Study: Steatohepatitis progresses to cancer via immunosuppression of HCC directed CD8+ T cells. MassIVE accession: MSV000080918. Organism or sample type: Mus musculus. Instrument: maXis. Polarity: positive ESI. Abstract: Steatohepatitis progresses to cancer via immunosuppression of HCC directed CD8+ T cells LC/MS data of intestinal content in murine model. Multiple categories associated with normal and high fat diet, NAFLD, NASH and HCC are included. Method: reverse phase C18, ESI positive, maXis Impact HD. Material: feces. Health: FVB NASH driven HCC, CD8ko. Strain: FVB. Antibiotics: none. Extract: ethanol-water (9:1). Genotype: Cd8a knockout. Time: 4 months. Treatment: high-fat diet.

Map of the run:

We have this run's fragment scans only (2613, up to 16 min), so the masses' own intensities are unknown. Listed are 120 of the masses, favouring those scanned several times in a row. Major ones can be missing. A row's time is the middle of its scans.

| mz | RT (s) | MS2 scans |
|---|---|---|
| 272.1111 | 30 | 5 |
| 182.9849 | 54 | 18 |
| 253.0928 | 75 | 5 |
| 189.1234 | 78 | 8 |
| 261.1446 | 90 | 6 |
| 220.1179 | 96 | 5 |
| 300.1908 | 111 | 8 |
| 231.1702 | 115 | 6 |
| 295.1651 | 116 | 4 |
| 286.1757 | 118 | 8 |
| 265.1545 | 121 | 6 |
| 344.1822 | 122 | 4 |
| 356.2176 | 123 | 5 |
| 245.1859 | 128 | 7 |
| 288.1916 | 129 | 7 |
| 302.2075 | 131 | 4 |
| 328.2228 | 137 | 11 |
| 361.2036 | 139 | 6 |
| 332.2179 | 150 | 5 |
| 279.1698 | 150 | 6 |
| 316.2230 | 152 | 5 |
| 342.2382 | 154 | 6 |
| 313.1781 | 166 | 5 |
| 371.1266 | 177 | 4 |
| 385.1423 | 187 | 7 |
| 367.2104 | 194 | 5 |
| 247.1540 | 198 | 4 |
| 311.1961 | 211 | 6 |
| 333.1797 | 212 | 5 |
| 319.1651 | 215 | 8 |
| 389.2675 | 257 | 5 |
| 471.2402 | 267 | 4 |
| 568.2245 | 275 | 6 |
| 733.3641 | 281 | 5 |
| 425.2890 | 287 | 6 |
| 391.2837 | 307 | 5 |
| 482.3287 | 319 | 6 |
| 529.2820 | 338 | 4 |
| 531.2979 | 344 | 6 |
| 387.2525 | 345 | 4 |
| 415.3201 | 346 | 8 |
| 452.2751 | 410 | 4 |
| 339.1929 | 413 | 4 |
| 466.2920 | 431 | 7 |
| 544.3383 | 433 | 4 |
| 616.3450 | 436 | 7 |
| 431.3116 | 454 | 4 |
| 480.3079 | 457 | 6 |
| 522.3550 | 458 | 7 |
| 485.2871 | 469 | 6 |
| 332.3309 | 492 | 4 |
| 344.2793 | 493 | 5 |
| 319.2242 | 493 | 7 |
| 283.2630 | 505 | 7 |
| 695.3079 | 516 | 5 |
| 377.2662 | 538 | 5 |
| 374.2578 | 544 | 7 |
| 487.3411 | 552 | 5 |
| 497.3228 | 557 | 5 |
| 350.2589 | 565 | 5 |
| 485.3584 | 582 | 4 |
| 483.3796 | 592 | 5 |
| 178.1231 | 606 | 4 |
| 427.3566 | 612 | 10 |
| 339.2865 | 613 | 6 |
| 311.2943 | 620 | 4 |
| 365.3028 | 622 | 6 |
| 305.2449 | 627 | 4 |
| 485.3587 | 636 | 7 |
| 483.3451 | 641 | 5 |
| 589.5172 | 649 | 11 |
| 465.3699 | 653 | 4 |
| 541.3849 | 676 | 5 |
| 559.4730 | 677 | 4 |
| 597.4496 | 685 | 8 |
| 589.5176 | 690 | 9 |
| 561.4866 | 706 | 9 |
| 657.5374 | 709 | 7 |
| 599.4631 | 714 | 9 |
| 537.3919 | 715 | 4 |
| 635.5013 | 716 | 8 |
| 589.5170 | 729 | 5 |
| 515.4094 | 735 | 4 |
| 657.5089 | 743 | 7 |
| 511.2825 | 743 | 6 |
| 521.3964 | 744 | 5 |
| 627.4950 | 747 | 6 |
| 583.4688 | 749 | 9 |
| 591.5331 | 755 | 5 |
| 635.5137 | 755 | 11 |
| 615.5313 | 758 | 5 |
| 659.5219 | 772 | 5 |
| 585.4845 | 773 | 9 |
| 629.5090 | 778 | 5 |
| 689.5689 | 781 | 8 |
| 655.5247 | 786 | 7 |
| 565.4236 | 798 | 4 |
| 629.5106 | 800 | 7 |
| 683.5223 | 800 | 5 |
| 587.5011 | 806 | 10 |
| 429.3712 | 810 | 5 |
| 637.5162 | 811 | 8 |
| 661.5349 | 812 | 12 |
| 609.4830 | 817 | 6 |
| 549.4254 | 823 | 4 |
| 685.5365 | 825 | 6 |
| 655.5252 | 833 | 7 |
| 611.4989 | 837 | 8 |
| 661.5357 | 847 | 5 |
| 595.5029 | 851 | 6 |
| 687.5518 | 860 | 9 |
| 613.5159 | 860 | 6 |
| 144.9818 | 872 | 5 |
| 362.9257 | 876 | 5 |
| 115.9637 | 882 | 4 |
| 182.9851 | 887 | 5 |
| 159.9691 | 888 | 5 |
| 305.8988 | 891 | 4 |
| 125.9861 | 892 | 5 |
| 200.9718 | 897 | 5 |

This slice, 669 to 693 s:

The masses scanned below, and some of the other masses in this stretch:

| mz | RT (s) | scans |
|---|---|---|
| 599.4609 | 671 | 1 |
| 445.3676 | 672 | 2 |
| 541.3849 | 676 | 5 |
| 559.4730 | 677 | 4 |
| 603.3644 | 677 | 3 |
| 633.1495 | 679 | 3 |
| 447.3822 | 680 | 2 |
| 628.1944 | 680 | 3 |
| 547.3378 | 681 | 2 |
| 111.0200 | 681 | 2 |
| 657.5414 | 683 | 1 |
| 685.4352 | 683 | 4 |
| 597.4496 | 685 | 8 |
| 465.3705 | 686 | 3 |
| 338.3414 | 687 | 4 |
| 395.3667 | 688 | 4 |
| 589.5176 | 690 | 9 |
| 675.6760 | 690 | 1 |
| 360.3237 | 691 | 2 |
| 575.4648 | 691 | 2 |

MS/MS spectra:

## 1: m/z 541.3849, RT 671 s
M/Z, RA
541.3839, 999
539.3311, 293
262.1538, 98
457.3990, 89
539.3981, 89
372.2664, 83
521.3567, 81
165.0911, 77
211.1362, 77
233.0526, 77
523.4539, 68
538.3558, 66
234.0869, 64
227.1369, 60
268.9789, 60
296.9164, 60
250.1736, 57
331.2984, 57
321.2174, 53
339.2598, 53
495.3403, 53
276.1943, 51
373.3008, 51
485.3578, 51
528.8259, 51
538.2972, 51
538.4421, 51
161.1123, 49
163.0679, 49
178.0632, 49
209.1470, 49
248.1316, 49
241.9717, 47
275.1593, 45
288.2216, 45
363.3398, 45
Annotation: Ion formula probably C32H54NaO5+. This ion alone may not settle the call.

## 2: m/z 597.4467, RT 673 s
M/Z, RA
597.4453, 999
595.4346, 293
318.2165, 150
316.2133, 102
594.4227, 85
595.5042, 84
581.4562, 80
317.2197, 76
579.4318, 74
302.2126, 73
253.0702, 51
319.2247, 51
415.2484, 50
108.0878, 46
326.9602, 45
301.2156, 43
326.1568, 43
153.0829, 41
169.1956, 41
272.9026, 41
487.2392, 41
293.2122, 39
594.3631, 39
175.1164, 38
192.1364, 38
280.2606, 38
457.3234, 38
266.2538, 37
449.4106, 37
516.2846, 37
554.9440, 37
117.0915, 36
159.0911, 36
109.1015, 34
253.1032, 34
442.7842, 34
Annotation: Ion formula probably C36H62NaO5+. This ion alone may not settle the call.

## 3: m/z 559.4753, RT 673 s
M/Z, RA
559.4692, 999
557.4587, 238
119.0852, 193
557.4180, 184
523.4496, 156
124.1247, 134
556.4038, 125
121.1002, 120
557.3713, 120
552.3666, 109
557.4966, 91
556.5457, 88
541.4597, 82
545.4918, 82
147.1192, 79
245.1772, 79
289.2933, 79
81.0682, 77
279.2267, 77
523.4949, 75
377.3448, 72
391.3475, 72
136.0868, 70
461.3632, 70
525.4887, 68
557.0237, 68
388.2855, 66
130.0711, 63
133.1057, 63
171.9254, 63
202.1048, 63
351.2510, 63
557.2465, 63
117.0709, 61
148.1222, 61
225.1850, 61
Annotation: Mass differences fit H2S to 525.4887. Fragments with one fitting formula: 136.0868 C7H10N3+, 119.0852 C9H11+.

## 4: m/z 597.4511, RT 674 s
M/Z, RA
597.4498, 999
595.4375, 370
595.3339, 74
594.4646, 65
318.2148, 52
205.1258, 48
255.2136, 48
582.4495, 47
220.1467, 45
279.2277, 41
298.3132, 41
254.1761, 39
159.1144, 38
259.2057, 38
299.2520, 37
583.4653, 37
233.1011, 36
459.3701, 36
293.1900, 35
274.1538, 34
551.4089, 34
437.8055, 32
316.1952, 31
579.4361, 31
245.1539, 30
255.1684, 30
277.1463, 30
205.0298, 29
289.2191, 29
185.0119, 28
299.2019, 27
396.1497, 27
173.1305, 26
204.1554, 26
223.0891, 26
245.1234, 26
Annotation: Ion formula probably C38H61O5+. A better scan would help confirm this.

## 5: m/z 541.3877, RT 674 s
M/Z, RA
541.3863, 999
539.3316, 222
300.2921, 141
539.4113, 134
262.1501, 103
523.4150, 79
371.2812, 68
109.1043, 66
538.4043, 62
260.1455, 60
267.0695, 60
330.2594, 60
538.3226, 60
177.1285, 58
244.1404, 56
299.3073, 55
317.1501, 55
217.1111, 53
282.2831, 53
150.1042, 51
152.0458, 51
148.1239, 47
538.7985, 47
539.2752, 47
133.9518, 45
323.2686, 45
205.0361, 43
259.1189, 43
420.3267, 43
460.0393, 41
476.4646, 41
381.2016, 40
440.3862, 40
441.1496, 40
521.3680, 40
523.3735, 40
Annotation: Ion formula probably C34H53O5+. A better scan would help confirm this.

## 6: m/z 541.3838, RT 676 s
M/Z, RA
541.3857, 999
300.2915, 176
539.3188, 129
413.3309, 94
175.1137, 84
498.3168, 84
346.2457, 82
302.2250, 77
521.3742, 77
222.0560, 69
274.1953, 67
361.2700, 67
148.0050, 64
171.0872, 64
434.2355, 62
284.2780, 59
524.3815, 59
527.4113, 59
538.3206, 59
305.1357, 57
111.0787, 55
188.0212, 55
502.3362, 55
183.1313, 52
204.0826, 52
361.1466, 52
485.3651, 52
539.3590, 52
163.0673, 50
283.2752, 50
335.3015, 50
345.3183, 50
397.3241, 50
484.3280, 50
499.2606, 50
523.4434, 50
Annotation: Ion formula probably C32H54NaO5+. This ion alone may not settle the call.

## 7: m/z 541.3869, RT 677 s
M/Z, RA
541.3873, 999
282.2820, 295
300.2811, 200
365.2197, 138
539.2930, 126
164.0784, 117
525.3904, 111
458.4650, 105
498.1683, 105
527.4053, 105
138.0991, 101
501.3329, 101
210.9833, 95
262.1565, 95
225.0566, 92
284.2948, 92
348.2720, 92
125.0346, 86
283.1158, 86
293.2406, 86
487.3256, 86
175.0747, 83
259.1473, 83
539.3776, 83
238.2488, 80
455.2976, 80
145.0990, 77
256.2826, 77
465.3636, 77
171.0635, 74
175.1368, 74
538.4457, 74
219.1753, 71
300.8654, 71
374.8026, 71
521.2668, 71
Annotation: Ion formula probably C34H53O5+. A better scan would help confirm this.

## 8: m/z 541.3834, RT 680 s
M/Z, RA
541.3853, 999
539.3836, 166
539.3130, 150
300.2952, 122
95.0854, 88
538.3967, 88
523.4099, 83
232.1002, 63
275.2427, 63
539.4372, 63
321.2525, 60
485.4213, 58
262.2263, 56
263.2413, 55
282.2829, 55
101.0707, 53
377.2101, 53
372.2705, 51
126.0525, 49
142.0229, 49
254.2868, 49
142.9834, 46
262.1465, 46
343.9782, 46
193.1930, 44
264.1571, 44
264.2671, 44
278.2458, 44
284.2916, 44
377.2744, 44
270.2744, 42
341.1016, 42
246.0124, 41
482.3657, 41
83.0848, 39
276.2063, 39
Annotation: Ion formula probably C32H54NaO5+. This ion alone may not settle the call.

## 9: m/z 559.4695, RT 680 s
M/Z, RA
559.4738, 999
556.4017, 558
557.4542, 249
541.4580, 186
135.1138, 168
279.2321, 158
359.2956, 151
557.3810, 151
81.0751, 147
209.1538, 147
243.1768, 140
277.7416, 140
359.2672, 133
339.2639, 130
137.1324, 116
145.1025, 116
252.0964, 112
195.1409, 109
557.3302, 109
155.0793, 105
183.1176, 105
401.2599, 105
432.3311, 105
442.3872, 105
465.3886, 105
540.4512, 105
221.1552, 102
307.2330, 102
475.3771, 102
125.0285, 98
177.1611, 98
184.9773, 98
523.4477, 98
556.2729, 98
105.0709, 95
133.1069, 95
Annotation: Ion formula probably C36H63O4+. A better scan would help confirm this.

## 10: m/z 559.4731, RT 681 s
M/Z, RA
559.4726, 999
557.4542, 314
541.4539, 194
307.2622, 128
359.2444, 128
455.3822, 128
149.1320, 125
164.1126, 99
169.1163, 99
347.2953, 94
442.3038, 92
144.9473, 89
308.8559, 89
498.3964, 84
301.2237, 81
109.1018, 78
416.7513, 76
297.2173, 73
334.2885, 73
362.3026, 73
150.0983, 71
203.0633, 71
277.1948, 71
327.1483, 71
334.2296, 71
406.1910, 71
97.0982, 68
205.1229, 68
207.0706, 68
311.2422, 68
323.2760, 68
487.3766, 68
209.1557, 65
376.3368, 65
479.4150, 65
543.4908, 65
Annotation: Ion formula probably C36H63O4+. A better scan would help confirm this.

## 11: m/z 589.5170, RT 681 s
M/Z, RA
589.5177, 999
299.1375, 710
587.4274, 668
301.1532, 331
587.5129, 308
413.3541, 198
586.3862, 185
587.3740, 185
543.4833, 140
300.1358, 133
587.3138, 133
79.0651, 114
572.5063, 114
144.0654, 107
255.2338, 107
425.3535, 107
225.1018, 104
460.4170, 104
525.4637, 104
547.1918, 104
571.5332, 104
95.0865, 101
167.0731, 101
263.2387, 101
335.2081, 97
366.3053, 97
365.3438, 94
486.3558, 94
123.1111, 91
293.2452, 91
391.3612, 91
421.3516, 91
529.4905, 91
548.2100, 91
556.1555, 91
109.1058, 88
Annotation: Ion formula probably C38H69O4+. A better scan would help confirm this. Much of the strong signal is not assigned to this ion.

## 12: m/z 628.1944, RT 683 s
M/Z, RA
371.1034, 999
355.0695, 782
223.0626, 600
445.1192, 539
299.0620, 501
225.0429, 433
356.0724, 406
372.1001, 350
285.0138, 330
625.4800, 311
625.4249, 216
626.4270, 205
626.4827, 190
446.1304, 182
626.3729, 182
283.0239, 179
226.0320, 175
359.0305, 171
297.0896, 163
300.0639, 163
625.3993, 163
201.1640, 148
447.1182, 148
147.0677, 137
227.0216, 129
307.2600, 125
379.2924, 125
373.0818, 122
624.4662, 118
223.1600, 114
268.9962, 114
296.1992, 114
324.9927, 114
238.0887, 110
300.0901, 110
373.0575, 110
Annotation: Reads as siloxane background ion. A better scan would help confirm this. Confidence 0.93.

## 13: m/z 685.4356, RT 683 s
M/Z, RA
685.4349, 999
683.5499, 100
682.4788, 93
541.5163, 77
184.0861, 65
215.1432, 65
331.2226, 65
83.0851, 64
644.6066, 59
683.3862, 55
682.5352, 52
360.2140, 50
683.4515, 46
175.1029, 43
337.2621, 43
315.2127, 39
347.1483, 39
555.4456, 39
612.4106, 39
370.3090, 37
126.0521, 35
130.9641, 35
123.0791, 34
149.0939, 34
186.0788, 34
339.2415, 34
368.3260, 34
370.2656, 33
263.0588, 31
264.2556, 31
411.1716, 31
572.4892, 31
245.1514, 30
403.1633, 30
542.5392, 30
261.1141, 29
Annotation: Ion formula C42H63NaO4P+; adduct and structure open. This ion alone may not settle the call.

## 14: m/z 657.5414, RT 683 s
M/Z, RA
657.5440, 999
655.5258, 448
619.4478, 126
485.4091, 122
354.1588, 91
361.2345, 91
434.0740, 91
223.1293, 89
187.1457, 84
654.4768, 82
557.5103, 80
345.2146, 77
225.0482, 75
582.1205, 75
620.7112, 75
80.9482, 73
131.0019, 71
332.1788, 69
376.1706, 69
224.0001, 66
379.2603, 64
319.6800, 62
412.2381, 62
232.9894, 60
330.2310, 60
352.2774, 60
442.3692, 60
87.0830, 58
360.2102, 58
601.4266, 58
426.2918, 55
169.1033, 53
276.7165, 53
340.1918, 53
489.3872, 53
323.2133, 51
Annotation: Ion formula probably C40H74NaO5+. A better scan would help confirm this.

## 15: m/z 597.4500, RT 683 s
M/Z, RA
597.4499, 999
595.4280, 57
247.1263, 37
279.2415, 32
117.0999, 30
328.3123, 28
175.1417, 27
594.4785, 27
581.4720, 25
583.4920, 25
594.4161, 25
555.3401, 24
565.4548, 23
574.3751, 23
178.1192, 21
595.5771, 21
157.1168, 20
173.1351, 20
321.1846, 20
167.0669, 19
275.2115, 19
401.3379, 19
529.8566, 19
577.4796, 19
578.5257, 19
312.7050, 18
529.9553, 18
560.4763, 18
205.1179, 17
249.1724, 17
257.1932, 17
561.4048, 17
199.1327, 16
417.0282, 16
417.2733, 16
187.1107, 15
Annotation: Ion formula probably C38H61O5+. A better scan would help confirm this.

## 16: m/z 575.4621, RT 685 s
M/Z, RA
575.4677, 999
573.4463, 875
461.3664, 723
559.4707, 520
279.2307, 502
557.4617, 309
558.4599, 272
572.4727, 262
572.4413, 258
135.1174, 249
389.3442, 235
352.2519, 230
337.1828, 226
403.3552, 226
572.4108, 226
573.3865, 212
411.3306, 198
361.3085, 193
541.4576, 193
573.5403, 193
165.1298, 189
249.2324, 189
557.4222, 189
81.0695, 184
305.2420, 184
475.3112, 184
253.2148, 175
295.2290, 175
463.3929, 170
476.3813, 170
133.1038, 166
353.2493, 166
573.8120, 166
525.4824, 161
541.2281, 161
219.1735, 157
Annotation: Fragments with one fitting formula: 135.1174 C10H15+, 81.0695 C6H9+.

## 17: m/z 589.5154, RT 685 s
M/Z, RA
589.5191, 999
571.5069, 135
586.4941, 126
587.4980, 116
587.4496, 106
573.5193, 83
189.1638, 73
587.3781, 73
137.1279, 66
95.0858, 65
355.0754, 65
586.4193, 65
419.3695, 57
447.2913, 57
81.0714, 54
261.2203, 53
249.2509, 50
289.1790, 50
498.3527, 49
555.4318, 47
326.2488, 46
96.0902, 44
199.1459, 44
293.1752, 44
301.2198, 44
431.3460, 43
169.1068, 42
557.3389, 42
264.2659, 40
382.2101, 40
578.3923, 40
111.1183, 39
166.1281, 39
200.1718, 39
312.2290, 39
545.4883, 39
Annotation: Ion formula probably C38H69O4+. A better scan would help confirm this.

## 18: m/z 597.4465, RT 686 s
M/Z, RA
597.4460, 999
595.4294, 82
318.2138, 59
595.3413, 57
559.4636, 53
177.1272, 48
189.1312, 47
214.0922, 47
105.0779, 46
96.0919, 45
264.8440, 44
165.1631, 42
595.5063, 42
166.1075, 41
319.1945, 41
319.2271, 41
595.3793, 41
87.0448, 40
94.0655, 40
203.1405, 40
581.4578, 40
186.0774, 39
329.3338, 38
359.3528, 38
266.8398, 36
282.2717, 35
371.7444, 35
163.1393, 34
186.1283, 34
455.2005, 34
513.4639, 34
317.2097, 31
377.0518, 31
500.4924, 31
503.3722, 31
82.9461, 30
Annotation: Ion formula probably C36H62NaO5+. This ion alone may not settle the call.

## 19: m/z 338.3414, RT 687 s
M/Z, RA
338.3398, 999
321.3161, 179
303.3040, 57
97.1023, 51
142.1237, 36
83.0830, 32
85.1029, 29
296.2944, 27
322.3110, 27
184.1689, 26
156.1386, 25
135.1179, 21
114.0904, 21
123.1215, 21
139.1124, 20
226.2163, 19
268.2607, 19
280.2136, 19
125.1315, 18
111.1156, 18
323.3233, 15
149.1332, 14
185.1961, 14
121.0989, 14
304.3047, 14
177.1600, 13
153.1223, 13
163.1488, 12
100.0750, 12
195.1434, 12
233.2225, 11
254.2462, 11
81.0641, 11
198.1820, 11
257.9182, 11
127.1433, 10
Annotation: Likely the lipid FA 22:1 amide (C22H43NO, [M+H]+). Confidence 0.90.
Assigned peaks:
  100.0750 C5H10NO+
  114.0904 C6H12NO+
  125.1315 C9H17+
  139.1124 C9H15O+
  149.1332 C11H17+
  156.1386 C9H18NO+
  163.1488 C12H19+
  184.1689 C11H22NO+
  226.2163 C14H28NO+
  296.2944 C19H38NO+ loss of C3H6
  303.3040 C22H39+ loss of H2O + NH3
  321.3161 C22H41O+ loss of NH3
  322.3110 C21H40NO+ loss of CH4
  338.3398 C22H44NO+ precursor

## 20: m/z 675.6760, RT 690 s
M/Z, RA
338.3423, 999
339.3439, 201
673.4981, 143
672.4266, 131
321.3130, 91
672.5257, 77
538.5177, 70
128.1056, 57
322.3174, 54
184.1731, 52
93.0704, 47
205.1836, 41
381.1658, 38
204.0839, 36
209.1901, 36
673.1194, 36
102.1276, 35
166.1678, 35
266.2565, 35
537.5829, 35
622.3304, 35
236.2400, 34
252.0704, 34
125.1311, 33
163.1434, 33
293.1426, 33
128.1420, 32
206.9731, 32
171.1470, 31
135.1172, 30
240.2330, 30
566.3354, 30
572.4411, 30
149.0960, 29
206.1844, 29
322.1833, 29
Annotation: Elutes with scan 19, and together they fit one molecule, C22H43NO, as [M+H]+ there and [2M+H]+ here. So this ion is probably C44H87N2O2+.
Assigned peaks:
  93.0704 C7H9+
  338.3423 C22H44NO+

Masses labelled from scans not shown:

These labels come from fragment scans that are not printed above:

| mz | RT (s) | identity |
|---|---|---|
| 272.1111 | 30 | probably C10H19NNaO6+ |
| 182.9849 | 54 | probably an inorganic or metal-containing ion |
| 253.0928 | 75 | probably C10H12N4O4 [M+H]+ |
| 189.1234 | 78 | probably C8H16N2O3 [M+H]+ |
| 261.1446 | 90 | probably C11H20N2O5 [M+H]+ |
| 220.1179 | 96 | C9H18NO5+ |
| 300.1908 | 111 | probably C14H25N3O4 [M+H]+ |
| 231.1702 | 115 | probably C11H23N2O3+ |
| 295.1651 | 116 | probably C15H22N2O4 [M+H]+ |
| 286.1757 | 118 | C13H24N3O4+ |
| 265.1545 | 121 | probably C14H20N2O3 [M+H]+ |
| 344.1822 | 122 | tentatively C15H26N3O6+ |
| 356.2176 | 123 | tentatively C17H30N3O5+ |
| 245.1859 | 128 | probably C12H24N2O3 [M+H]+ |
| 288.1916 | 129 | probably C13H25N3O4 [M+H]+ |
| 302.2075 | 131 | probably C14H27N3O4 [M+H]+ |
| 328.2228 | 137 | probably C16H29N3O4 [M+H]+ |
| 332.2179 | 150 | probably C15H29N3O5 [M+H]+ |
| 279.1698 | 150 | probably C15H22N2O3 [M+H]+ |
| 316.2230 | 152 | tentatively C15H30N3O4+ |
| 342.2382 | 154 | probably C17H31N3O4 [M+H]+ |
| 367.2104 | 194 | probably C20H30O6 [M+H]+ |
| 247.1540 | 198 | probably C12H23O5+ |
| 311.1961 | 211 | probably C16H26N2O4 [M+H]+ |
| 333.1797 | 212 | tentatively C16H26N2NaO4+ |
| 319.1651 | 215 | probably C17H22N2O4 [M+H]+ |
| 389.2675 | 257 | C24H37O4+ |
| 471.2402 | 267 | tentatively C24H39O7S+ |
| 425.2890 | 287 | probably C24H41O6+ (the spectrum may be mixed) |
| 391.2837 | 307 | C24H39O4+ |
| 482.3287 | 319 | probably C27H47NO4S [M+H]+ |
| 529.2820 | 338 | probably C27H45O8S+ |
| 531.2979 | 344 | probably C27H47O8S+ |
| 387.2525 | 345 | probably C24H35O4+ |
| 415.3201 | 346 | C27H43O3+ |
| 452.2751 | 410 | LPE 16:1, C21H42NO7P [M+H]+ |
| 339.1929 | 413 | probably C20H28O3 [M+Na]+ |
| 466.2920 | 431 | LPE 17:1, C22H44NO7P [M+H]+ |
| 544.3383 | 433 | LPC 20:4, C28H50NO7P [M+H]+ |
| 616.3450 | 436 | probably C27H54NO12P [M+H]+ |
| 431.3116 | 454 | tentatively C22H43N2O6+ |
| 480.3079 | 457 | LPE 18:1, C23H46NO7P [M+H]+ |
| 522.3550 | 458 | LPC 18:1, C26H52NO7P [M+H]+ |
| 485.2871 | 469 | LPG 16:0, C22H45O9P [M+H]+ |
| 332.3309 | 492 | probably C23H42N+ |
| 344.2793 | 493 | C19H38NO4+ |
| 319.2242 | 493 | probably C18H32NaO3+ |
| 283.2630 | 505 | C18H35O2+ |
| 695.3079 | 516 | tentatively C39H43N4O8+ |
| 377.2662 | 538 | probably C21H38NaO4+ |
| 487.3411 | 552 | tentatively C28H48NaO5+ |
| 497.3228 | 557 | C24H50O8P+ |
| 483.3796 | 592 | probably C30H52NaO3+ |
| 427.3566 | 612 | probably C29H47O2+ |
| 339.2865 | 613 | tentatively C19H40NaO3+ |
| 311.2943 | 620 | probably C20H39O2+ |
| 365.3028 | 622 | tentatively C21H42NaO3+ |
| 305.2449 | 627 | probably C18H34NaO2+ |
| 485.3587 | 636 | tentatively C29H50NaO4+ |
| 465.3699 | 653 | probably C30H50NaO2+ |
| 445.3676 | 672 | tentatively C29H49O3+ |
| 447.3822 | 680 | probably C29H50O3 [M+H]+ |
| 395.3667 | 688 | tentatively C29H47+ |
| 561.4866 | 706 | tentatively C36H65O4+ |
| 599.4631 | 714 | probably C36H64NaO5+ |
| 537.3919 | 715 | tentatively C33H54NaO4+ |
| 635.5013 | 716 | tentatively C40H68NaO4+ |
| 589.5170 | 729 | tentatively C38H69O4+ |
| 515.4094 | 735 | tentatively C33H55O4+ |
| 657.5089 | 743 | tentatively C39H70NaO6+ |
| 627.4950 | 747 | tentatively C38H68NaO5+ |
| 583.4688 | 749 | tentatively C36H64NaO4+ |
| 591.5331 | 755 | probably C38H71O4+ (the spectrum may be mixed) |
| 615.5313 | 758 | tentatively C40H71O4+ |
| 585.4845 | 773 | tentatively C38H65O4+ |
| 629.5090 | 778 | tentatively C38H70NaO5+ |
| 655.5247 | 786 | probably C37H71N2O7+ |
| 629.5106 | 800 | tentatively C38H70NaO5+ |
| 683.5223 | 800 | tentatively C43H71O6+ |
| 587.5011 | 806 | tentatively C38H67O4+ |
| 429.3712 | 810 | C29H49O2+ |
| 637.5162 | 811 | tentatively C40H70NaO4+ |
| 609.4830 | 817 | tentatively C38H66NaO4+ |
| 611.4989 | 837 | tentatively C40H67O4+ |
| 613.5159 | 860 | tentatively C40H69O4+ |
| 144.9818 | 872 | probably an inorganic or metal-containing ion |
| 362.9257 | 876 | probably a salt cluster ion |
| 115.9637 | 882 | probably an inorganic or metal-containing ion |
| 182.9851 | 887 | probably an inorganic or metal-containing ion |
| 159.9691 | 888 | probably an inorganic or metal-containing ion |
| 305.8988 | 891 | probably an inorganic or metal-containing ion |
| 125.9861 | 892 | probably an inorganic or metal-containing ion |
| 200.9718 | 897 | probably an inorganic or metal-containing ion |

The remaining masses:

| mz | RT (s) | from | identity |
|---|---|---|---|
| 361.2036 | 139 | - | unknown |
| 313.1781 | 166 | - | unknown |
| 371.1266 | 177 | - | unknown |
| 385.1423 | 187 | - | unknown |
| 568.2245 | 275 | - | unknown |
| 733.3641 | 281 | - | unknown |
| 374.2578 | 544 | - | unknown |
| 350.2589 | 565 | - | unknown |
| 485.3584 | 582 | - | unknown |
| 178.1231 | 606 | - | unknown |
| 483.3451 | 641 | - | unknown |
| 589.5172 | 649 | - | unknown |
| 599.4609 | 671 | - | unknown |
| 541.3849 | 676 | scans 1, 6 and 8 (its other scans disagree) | tentatively C32H54NaO5+ |
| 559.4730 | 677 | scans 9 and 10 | tentatively C36H63O4+ |
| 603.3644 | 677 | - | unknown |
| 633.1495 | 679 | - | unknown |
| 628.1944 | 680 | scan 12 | probably a siloxane background ion |
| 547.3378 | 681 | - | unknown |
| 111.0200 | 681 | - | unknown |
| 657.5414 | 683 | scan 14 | tentatively C40H74NaO5+ |
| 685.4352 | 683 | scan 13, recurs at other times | probably C42H63NaO4P+ (perhaps background, or a peak's tail) |
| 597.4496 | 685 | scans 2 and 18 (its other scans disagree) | tentatively C36H62NaO5+ |
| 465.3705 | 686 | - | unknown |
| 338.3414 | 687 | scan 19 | likely FA 22:1 amide, C22H43NO [M+H]+, usually a lab contaminant |
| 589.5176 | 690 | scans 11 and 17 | tentatively C38H69O4+ (the spectrum may be mixed) |
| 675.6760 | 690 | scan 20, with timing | probably [2M+H]+ of the molecule that gives 338.3414 (likely FA 22:1 amide), usually a lab contaminant |
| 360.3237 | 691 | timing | probably [M+Na]+ of the molecule that gives 338.3414 (likely FA 22:1 amide), usually a lab contaminant |
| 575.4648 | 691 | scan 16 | unknown |
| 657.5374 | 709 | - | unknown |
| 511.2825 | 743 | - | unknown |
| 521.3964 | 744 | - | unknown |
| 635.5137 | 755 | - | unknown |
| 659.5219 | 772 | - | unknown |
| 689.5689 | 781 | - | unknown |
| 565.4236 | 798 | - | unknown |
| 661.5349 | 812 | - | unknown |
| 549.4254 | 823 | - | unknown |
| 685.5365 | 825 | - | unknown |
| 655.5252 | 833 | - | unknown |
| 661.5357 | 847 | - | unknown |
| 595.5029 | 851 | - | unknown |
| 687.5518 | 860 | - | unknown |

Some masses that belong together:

- At 687 s, 3 masses probably come from one molecule, likely FA 22:1 amide (C22H43NO), usually a lab contaminant: 338.3414 [M+H]+, 360.3237 [M+Na]+ and 675.6760 [2M+H]+.